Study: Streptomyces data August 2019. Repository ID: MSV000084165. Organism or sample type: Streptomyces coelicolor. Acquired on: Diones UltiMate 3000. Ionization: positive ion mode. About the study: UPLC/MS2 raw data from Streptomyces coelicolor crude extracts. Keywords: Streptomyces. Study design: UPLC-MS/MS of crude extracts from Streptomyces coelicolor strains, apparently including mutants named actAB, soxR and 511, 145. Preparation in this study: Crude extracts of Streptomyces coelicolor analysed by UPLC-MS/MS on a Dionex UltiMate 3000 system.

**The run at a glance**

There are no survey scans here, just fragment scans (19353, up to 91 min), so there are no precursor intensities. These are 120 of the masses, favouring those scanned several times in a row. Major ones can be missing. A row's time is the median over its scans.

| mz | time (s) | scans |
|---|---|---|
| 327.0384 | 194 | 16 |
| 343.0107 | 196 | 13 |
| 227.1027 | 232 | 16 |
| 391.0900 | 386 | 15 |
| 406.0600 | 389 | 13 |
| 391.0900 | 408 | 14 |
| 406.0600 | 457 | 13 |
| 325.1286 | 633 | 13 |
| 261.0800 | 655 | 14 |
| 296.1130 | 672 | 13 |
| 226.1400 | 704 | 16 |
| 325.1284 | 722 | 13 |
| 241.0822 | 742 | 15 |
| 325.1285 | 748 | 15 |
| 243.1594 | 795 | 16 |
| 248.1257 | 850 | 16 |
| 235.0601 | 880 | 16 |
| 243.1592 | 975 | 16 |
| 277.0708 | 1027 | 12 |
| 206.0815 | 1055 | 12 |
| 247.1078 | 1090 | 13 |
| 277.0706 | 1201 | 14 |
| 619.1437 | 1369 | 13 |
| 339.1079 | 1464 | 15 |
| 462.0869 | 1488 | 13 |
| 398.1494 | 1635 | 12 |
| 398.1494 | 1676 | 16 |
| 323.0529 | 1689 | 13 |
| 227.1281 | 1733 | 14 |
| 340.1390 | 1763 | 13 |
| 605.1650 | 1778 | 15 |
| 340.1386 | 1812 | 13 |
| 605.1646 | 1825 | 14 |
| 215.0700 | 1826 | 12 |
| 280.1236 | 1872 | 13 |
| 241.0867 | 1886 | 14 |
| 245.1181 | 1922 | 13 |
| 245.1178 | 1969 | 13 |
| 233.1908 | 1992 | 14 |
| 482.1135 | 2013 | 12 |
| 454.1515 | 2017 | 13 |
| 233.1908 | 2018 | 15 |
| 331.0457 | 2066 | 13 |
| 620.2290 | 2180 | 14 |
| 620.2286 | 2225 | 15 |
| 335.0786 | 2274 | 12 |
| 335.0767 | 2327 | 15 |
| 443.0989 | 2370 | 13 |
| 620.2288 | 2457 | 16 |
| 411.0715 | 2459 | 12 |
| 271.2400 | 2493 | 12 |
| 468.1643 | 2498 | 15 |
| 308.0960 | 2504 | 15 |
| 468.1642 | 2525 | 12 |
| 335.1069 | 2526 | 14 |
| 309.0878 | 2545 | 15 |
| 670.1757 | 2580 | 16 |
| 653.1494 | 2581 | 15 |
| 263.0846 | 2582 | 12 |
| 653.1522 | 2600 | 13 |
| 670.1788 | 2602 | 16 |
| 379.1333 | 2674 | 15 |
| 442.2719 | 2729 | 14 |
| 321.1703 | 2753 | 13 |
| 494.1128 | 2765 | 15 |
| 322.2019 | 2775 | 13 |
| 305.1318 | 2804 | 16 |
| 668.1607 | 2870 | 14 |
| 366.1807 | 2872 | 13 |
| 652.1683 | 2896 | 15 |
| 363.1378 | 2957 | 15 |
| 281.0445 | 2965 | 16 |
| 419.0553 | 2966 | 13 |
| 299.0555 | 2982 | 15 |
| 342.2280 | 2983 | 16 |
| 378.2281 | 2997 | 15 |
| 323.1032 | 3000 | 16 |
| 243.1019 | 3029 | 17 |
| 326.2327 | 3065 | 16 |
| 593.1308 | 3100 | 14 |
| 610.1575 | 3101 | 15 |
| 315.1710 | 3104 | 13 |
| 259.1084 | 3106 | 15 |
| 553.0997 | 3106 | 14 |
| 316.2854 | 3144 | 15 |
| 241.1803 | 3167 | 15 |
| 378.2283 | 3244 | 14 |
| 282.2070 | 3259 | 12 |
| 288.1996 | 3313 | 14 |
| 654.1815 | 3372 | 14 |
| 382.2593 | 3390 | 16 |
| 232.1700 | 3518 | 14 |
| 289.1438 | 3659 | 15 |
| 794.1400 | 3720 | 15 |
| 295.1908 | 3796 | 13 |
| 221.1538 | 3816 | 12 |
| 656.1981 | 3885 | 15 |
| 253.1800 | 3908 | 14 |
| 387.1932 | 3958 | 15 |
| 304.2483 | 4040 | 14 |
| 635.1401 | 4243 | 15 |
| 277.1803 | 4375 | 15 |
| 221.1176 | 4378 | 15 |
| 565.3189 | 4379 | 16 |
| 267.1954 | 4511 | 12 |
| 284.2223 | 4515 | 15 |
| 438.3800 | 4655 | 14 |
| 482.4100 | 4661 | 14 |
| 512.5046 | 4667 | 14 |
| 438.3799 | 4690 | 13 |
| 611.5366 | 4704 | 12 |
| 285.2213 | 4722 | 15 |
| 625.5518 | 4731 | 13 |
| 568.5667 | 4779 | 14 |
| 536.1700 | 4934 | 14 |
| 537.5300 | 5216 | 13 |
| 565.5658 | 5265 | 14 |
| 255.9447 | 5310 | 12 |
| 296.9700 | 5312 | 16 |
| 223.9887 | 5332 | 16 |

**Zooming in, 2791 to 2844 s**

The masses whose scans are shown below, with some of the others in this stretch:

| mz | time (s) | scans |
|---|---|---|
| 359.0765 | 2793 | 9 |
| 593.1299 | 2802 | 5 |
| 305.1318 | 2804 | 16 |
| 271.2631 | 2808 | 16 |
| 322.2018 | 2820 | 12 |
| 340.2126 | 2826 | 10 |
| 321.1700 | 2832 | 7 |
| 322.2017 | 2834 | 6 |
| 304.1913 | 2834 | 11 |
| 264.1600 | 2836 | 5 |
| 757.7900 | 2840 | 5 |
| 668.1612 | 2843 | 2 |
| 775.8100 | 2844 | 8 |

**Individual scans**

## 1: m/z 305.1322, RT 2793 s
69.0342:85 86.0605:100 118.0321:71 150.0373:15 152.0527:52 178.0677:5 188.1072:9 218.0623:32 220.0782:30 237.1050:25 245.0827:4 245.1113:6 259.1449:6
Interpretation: Assigned product ions: 152.0527 C8H10NS+, 118.0321 C4H8NOS+, 86.0605 C4H8NO+, 69.0342 C4H5O+. Composition C16H21N2O2S+; not identified further.

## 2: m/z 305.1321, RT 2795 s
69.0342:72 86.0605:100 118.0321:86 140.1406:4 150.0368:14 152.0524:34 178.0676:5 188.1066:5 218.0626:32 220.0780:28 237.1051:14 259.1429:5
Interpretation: Assigned ions: 118.0321 C4H8NOS+, 86.0605 C4H8NO+, 69.0342 C4H5O+. Composition C16H21N2O2S+; not identified further.

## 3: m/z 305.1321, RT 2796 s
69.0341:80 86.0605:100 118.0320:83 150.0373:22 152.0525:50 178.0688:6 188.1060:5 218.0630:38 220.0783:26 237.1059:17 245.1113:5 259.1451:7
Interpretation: Assigned product ions: 152.0525 C8H10NS+, 118.0320 C4H8NOS+, 86.0605 C4H8NO+, 69.0341 C4H5O+. Composition C16H21N2O2S+; not identified further.

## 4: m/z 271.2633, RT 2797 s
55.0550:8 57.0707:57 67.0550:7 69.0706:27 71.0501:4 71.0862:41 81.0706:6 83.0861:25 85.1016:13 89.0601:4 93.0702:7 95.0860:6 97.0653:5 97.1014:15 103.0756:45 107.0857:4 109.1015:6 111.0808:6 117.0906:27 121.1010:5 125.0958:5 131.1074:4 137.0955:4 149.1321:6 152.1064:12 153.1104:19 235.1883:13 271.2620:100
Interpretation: Fragments: 103.0756 C5H11O2+, 71.0862 C5H11+, 57.0707 C4H9+. Likely formula C17H34O2 ([M+H]+, ion C17H35O2+). Class: Fatty Acyls.
Candidates for C17H34O2 [M+H]+, with the chance of each: Methyl hexadecanoate, CCCCCCCCCCCCCCCC(=O)OC: 0.37; none of these: 0.63

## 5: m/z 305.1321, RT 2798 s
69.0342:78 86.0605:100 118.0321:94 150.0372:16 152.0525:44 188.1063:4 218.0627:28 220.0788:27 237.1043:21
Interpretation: Assigned product ions: 118.0321 C4H8NOS+, 86.0605 C4H8NO+. Composition C16H21N2O2S+; not identified further.

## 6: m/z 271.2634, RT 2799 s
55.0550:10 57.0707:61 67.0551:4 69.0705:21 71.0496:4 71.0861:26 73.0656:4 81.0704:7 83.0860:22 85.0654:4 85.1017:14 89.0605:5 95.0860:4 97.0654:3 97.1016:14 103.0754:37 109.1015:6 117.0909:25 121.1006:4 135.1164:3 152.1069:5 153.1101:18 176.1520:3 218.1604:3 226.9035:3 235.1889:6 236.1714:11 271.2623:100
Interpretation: Likely formula C17H34O2 ([M+H]+, ion C17H35O2+). Class: Fatty Acyls.
Candidates for C17H34O2 [M+H]+, with the chance of each: Methyl hexadecanoate, CCCCCCCCCCCCCCCC(=O)OC: 0.37; none of these: 0.63

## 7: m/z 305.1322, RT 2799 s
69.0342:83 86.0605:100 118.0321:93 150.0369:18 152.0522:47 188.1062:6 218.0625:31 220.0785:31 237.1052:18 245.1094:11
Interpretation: Fragment formulas: 118.0321 C4H8NOS+, 86.0605 C4H8NO+. Composition C16H21N2O2S+; not identified further.

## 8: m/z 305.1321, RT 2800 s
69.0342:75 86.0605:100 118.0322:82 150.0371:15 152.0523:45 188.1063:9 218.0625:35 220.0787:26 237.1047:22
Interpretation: Fragments: 118.0322 C4H8NOS+, 86.0605 C4H8NO+, 69.0342 C4H5O+. Composition C16H21N2O2S+; not identified further.

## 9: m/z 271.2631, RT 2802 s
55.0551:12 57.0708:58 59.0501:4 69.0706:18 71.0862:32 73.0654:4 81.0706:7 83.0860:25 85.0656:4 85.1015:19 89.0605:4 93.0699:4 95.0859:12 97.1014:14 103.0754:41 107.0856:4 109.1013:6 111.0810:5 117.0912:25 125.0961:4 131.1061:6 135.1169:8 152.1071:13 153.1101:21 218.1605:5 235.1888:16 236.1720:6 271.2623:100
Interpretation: Peaks explained: 117.0912 C6H13O2+, 103.0754 C5H11O2+, 85.1015 C6H13+, 83.0860 C6H11+, 71.0862 C5H11+, 57.0708 C4H9+. Likely formula C17H34O2 ([M+H]+, ion C17H35O2+).
Candidates for C17H34O2 [M+H]+, with the chance of each: Methyl hexadecanoate, CCCCCCCCCCCCCCCC(=O)OC: 0.37; none of these: 0.63

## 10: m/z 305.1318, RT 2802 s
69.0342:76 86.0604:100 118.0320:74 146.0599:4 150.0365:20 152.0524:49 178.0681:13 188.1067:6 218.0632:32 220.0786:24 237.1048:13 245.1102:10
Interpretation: Assigned product ions: 86.0604 C4H8NO+, 69.0342 C4H5O+. Composition C16H21N2O2S+; not identified further.

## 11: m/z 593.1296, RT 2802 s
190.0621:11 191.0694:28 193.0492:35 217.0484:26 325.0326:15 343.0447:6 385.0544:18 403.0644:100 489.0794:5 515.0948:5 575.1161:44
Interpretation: Peaks explained: 575.1161 C30H23O12+, 403.0644 C19H15O10+, 385.0544 C19H13O9+, 217.0484 C12H9O4+, 193.0492 C10H9O4+, 191.0694 C11H11O3+. Composition C30H25O13+; not identified further.

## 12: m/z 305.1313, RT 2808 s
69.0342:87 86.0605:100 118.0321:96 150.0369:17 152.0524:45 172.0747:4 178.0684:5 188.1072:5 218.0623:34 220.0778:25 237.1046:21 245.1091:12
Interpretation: Fragments: 118.0321 C4H8NOS+, 86.0605 C4H8NO+. Composition C16H21N2O2S+; not identified further.

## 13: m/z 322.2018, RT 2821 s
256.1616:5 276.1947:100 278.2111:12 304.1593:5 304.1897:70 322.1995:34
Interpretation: Fragments: 304.1897 C18H26NO3+, 278.2111 C17H28NO2+, 276.1947 C17H26NO2+. Composition C18H28NO4+; not identified further.

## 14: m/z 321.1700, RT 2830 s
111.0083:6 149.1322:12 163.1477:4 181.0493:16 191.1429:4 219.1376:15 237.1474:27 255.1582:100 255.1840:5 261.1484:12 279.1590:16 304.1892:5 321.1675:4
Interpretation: Assigned ions: 255.1582 C14H23O4+, 237.1474 C14H21O3+, 181.0493 C9H9O4+. Likely formula C18H24O5 ([M+H]+, ion C18H25O5+).
Candidates for C18H24O5 [M+H]+, with the chance of each: CCCCCCCC1=C(c2cc(O)cc(=O)o2)C(=O)CC(O)C1 (in silico): 0.15; none of these: 0.85

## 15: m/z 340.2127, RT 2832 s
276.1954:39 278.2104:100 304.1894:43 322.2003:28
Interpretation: Assigned ions: 322.2003 C18H28NO4+, 304.1894 C18H26NO3+, 278.2104 C17H28NO2+, 276.1954 C17H26NO2+. Likely formula C18H29NO5 ([M+H]+, ion C18H30NO5+).

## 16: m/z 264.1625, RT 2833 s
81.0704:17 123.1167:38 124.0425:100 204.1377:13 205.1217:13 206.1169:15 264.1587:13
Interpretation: Assigned product ions: 124.0425 C3H10NO2S+, 123.1167 C9H15+, 81.0704 C6H9+. Likely formula C12H25NO3S ([M+H]+, ion C12H26NO3S+).

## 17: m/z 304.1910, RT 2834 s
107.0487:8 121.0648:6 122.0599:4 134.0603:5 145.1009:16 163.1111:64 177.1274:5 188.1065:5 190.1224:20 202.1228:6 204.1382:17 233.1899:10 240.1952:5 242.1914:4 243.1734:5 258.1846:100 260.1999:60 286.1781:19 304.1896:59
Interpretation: Fragments: 258.1846 C17H24NO+, 163.1111 C11H15O+. Composition C18H26NO3+; not identified further.

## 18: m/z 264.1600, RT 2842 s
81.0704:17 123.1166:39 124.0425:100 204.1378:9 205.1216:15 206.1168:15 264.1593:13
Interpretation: Fragment formulas: 206.1168 C12H16NO2+, 205.1216 C13H17O2+, 204.1378 C13H18NO+, 123.1166 C9H15+, 81.0704 C6H9+. Tentative composition C15H22NO3+. Some main peaks are unassigned, so the spectrum may be mixed.

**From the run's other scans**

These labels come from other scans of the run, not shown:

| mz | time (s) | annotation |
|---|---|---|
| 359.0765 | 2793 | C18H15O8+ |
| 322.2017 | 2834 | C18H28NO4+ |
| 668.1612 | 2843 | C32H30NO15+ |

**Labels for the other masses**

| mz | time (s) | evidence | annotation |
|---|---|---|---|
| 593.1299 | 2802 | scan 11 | C30H25O13+ |
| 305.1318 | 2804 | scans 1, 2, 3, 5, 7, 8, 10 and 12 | C16H21N2O2S+ |
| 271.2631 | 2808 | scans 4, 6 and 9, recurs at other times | probably C17H34O2 [M+H]+ (perhaps background, or a peak's tail) |
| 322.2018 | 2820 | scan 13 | C18H28NO4+ |
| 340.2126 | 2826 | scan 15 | probably C18H29NO5 [M+H]+ |
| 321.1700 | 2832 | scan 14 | probably C18H24O5 [M+H]+ |
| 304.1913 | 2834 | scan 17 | C18H26NO3+ |
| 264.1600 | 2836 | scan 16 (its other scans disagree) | probably C12H25NO3S [M+H]+ |
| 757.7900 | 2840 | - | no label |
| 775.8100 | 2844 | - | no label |